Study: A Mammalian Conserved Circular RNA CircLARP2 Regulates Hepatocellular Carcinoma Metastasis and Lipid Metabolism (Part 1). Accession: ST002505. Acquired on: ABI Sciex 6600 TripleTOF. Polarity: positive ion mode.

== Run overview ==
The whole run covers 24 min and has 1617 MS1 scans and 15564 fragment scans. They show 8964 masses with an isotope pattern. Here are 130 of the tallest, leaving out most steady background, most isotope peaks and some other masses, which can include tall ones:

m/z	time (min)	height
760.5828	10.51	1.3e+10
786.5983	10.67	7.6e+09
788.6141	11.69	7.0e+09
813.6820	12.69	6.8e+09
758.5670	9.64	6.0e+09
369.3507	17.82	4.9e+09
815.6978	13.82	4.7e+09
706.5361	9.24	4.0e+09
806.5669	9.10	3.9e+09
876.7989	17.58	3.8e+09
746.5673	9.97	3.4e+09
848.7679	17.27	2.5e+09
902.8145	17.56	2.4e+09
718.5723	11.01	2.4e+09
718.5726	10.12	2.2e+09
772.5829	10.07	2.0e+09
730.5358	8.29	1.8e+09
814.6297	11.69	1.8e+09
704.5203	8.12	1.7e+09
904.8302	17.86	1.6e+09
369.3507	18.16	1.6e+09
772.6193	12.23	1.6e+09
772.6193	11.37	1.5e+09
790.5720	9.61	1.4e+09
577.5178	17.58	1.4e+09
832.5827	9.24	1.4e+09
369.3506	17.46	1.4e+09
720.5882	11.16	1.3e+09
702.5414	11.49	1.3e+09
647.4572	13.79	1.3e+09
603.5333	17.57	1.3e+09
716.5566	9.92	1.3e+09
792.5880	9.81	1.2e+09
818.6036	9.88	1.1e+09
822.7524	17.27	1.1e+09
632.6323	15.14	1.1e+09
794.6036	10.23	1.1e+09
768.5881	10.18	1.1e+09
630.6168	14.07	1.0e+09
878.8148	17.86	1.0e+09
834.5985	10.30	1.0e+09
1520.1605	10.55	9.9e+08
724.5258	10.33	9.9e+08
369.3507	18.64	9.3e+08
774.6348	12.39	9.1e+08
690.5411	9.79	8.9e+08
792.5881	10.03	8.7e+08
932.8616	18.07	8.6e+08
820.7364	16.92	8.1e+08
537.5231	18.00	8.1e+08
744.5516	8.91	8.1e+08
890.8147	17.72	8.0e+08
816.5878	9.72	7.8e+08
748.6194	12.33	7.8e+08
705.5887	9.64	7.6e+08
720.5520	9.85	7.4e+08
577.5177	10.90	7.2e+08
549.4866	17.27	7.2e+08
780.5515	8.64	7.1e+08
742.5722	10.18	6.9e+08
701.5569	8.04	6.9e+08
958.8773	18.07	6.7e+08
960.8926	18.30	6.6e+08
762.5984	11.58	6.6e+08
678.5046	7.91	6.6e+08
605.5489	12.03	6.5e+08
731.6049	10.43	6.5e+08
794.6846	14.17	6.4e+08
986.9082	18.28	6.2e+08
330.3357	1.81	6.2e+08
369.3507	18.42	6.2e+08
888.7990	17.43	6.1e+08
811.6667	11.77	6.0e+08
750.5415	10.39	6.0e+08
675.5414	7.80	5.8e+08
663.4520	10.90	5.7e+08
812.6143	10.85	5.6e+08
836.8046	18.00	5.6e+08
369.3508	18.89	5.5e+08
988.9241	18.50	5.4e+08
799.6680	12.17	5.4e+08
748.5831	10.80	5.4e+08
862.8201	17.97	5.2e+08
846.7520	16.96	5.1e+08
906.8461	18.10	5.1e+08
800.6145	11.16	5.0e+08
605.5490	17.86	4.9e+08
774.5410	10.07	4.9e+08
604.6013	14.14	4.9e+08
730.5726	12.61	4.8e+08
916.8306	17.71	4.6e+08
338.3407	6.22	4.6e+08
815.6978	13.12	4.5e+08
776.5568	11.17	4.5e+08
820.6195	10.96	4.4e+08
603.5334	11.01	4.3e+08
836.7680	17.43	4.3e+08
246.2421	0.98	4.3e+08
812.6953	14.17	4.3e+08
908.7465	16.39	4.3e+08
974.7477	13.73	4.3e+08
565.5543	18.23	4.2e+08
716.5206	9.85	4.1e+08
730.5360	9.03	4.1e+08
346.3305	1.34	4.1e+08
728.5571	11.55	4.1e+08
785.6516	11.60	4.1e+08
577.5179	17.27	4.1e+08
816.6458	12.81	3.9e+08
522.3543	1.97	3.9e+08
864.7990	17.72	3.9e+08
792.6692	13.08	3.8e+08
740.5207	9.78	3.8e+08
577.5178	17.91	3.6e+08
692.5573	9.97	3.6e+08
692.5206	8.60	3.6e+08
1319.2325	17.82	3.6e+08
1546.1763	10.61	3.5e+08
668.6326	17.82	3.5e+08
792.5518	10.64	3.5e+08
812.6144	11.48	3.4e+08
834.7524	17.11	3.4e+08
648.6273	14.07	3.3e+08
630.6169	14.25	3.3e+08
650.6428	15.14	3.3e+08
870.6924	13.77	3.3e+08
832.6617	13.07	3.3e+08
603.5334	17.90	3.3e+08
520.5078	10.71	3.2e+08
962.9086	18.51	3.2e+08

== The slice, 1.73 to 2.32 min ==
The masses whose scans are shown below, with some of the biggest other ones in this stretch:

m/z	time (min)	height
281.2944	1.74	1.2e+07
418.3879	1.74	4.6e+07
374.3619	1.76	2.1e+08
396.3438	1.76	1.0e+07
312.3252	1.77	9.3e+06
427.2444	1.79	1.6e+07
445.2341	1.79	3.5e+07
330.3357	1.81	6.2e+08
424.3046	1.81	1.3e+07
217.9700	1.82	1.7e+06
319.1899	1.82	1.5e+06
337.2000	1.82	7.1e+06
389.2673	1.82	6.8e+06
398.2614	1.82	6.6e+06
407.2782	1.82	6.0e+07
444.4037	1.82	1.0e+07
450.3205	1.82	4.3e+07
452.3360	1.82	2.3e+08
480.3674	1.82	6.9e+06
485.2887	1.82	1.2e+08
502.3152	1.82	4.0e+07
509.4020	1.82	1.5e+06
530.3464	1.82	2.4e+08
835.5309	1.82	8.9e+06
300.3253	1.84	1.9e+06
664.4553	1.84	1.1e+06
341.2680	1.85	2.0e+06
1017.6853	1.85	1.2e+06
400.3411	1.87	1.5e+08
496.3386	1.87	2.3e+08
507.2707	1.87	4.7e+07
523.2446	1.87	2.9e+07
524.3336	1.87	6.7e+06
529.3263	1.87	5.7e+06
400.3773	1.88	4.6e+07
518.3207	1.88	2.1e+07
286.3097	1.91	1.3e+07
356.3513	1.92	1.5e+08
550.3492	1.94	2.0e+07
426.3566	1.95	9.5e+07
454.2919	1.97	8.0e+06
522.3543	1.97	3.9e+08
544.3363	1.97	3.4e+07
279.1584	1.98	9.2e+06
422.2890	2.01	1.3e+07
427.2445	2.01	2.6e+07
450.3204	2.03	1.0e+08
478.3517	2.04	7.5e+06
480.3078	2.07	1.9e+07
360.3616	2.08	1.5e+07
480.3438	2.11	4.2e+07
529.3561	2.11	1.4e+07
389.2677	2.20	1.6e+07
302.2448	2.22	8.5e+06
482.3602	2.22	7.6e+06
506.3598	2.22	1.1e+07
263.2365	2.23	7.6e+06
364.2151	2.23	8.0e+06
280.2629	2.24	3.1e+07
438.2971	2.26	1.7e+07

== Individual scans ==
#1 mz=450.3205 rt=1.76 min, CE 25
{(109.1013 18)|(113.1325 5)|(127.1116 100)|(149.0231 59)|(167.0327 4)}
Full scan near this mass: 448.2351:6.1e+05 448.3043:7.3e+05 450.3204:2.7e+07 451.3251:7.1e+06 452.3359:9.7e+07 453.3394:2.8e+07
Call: Best ion formula, uncertain: C26H44NO5+. Class: Benzene and substituted derivatives.
Fragment ions: 149.0231 C8H5O3+; 127.1116 C8H15O+; 113.1325 C8H17+; 109.1013 C8H13+

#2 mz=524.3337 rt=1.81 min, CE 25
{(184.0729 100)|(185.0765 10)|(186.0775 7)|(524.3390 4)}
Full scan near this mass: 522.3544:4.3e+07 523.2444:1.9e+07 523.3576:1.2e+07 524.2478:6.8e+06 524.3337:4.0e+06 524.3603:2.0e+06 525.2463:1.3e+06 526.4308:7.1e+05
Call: C25H51NO8P+; most likely C25H50NO8P as [M+H]+. No structure assigned. Class: Glycerophospholipids.
Fragment ions: 524.3390 C25H51NO8P+ precursor; 184.0729 C5H15NO4P+

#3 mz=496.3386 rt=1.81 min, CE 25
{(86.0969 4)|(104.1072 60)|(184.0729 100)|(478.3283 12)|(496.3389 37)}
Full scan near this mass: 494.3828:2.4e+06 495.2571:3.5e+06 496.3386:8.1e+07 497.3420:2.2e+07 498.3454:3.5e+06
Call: Level 3: LPC 16:0 | C24H50NO7P | [M+H]+.
Fragment ions: 496.3389 C24H51NO7P+ precursor; 478.3283 C24H49NO6P+; 184.0729 C5H15NO4P+; 104.1072 C5H14NO+; 86.0969 C5H12N+

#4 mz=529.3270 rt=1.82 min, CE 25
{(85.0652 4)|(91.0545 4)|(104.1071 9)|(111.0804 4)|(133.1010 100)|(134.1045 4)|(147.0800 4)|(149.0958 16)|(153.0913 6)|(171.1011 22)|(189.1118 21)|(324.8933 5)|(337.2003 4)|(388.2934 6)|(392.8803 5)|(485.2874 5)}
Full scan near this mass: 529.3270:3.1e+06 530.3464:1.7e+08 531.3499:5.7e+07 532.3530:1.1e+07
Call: The ion is C28H50O7P+. This ion alone may not settle the call.
Fragment ions: 189.1118 C9H17O4+; 171.1011 C9H15O3+; 153.0913 C9H13O2+; 149.0958 C10H13O+; 133.1010 C10H13+; 111.0804 C7H11O+

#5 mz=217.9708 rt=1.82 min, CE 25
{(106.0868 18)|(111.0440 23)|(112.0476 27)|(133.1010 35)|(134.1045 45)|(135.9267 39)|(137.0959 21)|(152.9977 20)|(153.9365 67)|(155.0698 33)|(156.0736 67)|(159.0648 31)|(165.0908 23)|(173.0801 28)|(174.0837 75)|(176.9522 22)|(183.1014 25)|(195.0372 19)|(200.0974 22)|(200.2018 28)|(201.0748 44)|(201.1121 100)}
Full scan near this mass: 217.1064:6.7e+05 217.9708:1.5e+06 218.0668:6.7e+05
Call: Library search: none. No formula scored well.

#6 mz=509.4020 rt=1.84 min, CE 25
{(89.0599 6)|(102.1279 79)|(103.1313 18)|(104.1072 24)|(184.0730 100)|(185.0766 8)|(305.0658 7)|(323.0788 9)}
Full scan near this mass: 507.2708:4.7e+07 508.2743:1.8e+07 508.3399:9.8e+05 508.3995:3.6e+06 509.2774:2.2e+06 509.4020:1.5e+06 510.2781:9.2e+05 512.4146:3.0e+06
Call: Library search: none. No formula scored well. Low-mass fragments fit 104.1072 C5H14NO+, 102.1279 C6H16N+, 89.0599 C4H9O2+. Possible markers: 104.1072 (choline). The spectrum may be mixed.

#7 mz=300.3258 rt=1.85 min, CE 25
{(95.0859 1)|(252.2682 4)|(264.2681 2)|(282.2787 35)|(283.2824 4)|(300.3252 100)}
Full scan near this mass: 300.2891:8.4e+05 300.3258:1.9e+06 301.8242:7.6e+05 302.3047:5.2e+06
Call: Best ion formula, uncertain: C19H42NO+. This spectrum alone may not be enough to confirm it.

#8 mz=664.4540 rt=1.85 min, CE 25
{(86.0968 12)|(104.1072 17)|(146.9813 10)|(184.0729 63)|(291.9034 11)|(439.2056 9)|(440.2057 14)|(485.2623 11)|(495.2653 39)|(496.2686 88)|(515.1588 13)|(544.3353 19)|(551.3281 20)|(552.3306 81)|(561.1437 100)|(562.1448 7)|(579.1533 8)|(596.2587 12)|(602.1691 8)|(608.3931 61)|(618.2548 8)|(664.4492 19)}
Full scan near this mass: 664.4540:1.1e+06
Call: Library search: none. No formula scored well. Neutral losses: C4H8 to 608.3931. Low-mass fragments fit 104.1072 C5H14NO+, 86.0968 C5H12N+. Possible markers: 104.1072 (choline).

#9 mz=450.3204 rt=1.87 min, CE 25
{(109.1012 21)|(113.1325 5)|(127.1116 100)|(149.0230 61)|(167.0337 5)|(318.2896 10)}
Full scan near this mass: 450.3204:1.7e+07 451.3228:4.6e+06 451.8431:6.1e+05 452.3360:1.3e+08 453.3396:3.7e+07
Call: Best ion formula, uncertain: C26H44NO5+.
Fragment ions: 167.0337 C8H7O4+; 149.0230 C8H5O3+; 127.1116 C8H15O+; 113.1325 C8H17+; 109.1012 C8H13+

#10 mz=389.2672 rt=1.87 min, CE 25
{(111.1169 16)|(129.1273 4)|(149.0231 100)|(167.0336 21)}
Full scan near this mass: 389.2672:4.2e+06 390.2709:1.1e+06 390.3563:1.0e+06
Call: The ion is C24H37O4+.
Fragment ions: 167.0336 C8H7O4+; 149.0231 C8H5O3+; 111.1169 C8H15+

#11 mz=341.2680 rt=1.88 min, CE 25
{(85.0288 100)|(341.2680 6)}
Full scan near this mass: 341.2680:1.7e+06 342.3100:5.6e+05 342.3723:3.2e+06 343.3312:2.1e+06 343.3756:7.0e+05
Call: The ion is C20H37O4+.
Fragment ions: 341.2680 C20H37O4+ precursor; 85.0288 C4H5O2+

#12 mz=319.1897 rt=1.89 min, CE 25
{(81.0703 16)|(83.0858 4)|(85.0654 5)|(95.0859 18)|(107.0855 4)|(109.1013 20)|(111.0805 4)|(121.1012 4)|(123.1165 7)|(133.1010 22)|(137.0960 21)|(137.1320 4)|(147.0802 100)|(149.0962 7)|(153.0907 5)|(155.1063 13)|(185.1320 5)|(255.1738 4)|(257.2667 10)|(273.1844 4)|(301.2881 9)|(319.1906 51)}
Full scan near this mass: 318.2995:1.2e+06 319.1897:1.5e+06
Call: The ion is C19H27O4+.
Fragment ions: 319.1906 C19H27O4+ precursor; 255.1738 C18H23O+; 185.1320 C14H17+; 155.1063 C9H15O2+; 153.0907 C9H13O2+; 149.0962 C10H13O+; 147.0802 C10H11O+; 137.1320 C10H17+; 137.0960 C9H13O+; 133.1010 C10H13+; 123.1165 C9H15+; 109.1013 C8H13+; 95.0859 C7H11+; 85.0654 C5H9O+; 81.0703 C6H9+

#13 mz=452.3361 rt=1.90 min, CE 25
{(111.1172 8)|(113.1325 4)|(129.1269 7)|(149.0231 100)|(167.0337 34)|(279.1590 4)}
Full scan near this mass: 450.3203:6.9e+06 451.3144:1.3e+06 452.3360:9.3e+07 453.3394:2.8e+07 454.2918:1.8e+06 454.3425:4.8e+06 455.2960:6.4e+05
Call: C26H46NO5+; most likely C26H42O5 as [M+NH4]+. No structure assigned.
Fragment ions: 167.0337 C8H7O4+; 149.0231 C8H5O3+; 129.1269 C8H17O+; 111.1172 C8H15+

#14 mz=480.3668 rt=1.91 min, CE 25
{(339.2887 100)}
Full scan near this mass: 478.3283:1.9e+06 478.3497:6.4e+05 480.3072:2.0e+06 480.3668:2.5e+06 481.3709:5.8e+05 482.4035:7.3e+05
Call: Best ion formula, uncertain: C28H50NO5+.
Fragment ions: 339.2887 C21H39O3+

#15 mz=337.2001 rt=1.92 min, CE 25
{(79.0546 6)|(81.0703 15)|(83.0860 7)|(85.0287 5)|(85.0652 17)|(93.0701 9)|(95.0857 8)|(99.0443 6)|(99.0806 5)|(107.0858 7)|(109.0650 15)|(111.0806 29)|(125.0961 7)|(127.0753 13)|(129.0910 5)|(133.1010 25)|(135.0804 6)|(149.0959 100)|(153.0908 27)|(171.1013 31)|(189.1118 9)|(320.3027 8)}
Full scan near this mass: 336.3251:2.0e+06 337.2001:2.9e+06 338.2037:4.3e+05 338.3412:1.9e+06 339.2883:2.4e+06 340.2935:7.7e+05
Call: The ion is C19H29O5+. May be an in-source fragment.
Fragment ions: 189.1118 C9H17O4+; 171.1013 C9H15O3+; 153.0908 C9H13O2+; 149.0959 C10H13O+; 135.0804 C9H11O+; 133.1010 C10H13+; 129.0910 C7H13O2+; 127.0753 C7H11O2+; 125.0961 C8H13O+; 111.0806 C7H11O+; 109.0650 C7H9O+; 107.0858 C8H11+; 99.0806 C6H11O+; 99.0443 C5H7O2+; 95.0857 C7H11+; 93.0701 C7H9+; 85.0652 C5H9O+; 85.0287 C4H5O2+; 83.0860 C6H11+; 81.0703 C6H9+; 79.0546 C6H7+

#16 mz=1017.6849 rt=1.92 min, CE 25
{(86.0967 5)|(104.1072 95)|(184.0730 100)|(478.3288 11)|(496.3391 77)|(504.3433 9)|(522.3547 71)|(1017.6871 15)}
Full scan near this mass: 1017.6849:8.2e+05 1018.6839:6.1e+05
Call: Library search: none. No formula scored well. Low-mass fragments fit 104.1072 C5H14NO+, 86.0967 C5H12N+. Possible markers: 104.1072 (choline).

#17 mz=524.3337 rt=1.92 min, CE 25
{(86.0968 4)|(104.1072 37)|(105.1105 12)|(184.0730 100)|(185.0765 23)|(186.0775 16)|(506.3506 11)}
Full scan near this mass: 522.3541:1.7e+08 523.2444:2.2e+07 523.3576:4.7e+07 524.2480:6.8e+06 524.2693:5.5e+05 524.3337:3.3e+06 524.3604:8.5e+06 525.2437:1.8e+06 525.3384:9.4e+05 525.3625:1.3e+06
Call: C25H51NO8P+; most likely C25H50NO8P as [M+H]+. No structure assigned. Class: Glycerophospholipids.
Fragment ions: 184.0730 C5H15NO4P+; 104.1072 C5H14NO+; 86.0968 C5H12N+

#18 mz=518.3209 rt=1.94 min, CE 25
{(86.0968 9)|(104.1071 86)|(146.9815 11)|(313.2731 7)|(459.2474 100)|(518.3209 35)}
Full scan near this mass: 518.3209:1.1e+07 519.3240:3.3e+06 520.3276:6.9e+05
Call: Appears at about the same time as scan 3, and together they fit one molecule, C24H50NO7P, as [M+H]+ there and [M+Na]+ here. Lipid LPC 16:0 (C24H50NO7P, [M+Na]+), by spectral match.
Fragment ions: 518.3209 C24H50NNaO7P+ precursor; 459.2474 C21H41NaO7P+; 313.2731 C19H37O3+; 146.9815 C2H5NaO4P+; 104.1071 C5H14NO+; 86.0968 C5H12N+

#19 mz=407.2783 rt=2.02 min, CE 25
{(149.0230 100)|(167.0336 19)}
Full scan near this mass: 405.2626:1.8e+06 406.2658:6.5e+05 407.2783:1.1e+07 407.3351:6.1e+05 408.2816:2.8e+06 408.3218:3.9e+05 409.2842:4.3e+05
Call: C24H39O5+; most likely C24H38O5 as [M+H]+. No structure assigned. Class: Benzene and substituted derivatives.
Fragment ions: 167.0336 C8H7O4+; 149.0230 C8H5O3+
Ranked candidates for C24H38O5 [M+H]+: CCCCC(CC)COC(=O)c1ccccc1C(=O)OCC(CC)CC(O)CC, p=0.05; CCCCCCCCOC(=O)c1ccccc1C(=O)OCCCCCCCCO (in silico), p=0.05; other, p=0.90

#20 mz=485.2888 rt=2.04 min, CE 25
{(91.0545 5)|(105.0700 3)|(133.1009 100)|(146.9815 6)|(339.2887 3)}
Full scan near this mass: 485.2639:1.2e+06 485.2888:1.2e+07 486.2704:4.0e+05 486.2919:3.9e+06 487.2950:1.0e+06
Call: Likely CCCc1ccc(C2OC(C(O)CO)C3OC(c4ccc(CCC)cc4)OC(CCC)C3O2)cc1 (C29H40O6, [M+H]+). Class: Benzene and substituted derivatives.
Fragment ions: 133.1009 C10H13+; 91.0545 C7H7+ benzyl/tropylium
Ranked candidates for C29H40O6 [M+H]+: CCCc1ccc(C2OC(C(O)CO)C3OC(c4ccc(CCC)cc4)OC(CCC)C3O2)cc1, p=0.86; other, p=0.14

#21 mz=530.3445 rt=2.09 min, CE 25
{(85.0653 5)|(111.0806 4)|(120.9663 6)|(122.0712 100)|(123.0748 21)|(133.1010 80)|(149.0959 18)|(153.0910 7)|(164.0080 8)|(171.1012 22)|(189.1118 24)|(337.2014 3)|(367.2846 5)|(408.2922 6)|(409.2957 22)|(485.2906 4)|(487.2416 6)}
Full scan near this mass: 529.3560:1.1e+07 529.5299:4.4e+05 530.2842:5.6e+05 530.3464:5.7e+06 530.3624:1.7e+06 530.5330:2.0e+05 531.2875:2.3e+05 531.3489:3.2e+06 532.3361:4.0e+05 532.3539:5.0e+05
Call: Best ion formula, uncertain: C31H48NO6+. A better scan would help confirm this.
Fragment ions: 409.2957 C24H41O5+; 367.2846 C22H39O4+; 189.1118 C9H17O4+; 171.1012 C9H15O3+; 153.0910 C9H13O2+; 149.0959 C10H13O+; 133.1010 C10H13+; 111.0806 C7H11O+; 85.0653 C5H9O+

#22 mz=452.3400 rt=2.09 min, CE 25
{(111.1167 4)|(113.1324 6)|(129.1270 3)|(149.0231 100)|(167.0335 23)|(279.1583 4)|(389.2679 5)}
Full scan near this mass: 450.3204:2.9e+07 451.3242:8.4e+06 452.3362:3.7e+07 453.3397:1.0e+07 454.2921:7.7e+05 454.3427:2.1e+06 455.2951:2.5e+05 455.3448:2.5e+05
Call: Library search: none. Tentative formulas, best first: C23H50NO5S+ 0.17. Low-mass fragments fit 149.0231 C8H5O3+, 113.1324 C8H17+. Possible markers: 149.0231 (phthalate).

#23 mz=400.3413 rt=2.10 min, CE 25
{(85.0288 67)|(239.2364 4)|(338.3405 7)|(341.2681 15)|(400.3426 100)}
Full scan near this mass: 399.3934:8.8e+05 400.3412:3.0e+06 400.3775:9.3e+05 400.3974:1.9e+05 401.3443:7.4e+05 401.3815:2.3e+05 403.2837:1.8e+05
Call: [M+H]+ of CAR 16:0, C23H45NO4 (rule-based lipid annotation).
Fragment ions: 400.3426 C23H46NO4+ precursor; 341.2681 C20H37O4+; 239.2364 C16H31O+; 85.0288 C4H5O2+

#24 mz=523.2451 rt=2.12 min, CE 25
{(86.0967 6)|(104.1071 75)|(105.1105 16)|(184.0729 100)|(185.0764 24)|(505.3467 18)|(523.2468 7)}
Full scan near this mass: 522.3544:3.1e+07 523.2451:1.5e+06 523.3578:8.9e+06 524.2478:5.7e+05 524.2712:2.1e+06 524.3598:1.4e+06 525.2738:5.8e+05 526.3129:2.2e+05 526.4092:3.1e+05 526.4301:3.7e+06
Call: Comes out with scan 20, and the two masses fit one molecule, C29H40O6, as [M+H]+ there and [M+K]+ here. Without that clue: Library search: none. No formula scored well. Low-mass fragments fit 104.1071 C5H14NO+, 86.0967 C5H12N+. Possible markers: 104.1071 (choline). The spectrum may be mixed.

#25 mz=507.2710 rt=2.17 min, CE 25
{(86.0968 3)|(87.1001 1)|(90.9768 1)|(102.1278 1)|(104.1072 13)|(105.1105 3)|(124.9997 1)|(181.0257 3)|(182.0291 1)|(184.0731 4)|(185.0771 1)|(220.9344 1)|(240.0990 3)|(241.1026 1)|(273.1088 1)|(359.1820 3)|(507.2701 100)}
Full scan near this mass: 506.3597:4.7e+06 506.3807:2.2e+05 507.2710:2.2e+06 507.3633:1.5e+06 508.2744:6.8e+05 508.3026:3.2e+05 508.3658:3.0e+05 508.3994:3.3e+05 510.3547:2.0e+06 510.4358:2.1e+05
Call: Elutes with scan 20, and the two masses fit one molecule, C29H40O6, as [M+H]+ there and [M+Na]+ here. Going by this scan only: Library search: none. No formula scored well. Low-mass fragments fit 104.1072 C5H14NO+, 102.1278 C6H16N+, 86.0968 C5H12N+. Possible markers: 104.1072 (choline).

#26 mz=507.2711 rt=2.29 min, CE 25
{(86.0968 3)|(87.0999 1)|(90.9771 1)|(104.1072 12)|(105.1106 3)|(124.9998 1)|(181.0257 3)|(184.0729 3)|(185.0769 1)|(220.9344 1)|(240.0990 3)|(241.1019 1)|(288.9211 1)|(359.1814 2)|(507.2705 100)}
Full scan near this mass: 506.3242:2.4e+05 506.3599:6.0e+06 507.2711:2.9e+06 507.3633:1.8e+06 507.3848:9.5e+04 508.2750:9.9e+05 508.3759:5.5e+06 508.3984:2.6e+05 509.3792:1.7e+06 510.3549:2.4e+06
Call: This mass peaks at the same time as that of scan 20, and the two masses fit one molecule, C29H40O6, as [M+H]+ there and [M+Na]+ here. Going by this scan only: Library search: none. No formula scored well. Low-mass fragments fit 104.1072 C5H14NO+, 86.0968 C5H12N+. Possible markers: 104.1072 (choline).

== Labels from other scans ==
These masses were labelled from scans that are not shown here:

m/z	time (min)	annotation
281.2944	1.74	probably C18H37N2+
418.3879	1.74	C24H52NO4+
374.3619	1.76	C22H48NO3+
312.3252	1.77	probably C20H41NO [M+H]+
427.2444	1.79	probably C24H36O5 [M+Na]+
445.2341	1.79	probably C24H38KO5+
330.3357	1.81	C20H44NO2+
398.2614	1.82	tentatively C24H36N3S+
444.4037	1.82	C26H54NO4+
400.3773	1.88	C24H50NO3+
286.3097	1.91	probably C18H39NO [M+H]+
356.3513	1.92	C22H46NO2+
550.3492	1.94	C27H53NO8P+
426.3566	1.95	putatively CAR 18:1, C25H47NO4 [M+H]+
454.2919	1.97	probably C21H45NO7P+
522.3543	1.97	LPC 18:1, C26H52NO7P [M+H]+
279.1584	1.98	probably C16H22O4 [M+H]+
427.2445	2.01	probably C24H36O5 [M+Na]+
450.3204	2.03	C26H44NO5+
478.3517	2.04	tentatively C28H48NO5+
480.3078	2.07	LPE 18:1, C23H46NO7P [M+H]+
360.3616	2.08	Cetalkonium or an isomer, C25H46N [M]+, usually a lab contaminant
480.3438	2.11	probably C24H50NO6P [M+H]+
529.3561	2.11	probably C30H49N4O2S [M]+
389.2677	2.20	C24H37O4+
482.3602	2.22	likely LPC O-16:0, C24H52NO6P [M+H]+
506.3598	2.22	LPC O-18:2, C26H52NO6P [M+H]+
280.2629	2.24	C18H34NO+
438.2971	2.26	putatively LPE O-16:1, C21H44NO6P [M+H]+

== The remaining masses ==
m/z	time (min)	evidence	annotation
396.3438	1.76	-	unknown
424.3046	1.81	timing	probably [M+NH4]+ of the molecule that gives 407.2782 (C24H38O5)
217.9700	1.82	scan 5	unknown
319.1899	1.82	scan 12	C19H27O4+
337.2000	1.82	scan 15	C19H29O5+
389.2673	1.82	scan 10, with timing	probably [M+H-H2O]+ of the molecule that gives 407.2782 (C24H38O5)
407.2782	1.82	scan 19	probably C24H38O5 [M+H]+
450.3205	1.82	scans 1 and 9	tentatively C26H44NO5+
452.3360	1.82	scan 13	probably C26H42O5 [M+NH4]+
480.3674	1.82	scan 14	tentatively C28H50NO5+
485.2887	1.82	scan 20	likely CCCc1ccc(C2OC(C(O)CO)C3OC(c4ccc(CCC)cc4)OC(CCC)C3O2)cc1, C29H40O6 [M+H]+
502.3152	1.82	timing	probably [M+NH4]+ of the molecule that gives 485.2887 (C29H40O6)
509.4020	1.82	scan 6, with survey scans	probably an isotope peak of 508.3988
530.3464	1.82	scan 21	tentatively C31H48NO6+
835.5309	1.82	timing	probably [2M+Na]+ of the molecule that gives 407.2782 (C24H38O5)
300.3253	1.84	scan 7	tentatively C19H42NO+
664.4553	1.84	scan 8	unknown
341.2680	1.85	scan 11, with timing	C20H37O4+, probably an in-source fragment of the molecule that gives 400.3411 (CAR 16:0)
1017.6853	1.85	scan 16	unknown
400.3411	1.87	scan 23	CAR 16:0, C23H45NO4 [M+H]+
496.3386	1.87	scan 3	LPC 16:0, C24H50NO7P [M+H]+
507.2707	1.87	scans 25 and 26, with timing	probably [M+Na]+ of the molecule that gives 485.2887 (C29H40O6)
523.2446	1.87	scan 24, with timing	probably [M+K]+ of the molecule that gives 485.2887 (C29H40O6)
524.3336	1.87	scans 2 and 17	probably C25H50NO8P [M+H]+
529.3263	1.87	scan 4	probably C28H50O7P+
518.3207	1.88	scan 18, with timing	probably [M+Na]+ of the molecule that gives 496.3386 (LPC 16:0)
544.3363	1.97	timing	probably [M+Na]+ of the molecule that gives 522.3543 (LPC 18:1)
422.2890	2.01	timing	probably [M+NH4]+ of the molecule that gives 427.2445 (C24H36O5)
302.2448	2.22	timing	probably [M+Na]+ of the molecule that gives 280.2629 (C18H33NO)
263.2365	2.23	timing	probably [M+H-NH3]+ of the molecule that gives 280.2629 (C18H33NO)
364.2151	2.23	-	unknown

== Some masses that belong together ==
- At 1.82 min, 4 masses probably come from one molecule, likely CCCc1ccc(C2OC(C(O)CO)C3OC(c4ccc(CCC)cc4)OC(CCC)C3O2)cc1 (C29H40O6): 485.2887 [M+H]+, 507.2707 [M+Na]+, 502.3152 [M+NH4]+ and 523.2446 [M+K]+.
- At 1.82 min, 4 masses probably come from one molecule, C24H38O5: 407.2782 [M+H]+, 424.3046 [M+NH4]+, 389.2673 [M+H-H2O]+ and 835.5309 [2M+Na]+.
- At 1.87 min, 2 masses probably come from one molecule, LPC 16:0 (C24H50NO7P): 496.3386 [M+H]+ and 518.3207 [M+Na]+.
- At 1.87 min, 2 masses probably come from one molecule, CAR 16:0 (C23H45NO4): 400.3411 [M+H]+ and 341.2680 fragment.
- At 1.97 min, 2 masses probably come from one molecule, LPC 18:1 (C26H52NO7P): 522.3543 [M+H]+ and 544.3363 [M+Na]+.
- At 2.01 min, 2 masses probably come from one molecule, C24H36O5: 427.2445 [M+Na]+ and 422.2890 [M+NH4]+.
- At 2.24 min, 3 masses probably come from one molecule, C18H33NO: 280.2629 [M+H]+, 302.2448 [M+Na]+ and 263.2365 [M+H-NH3]+.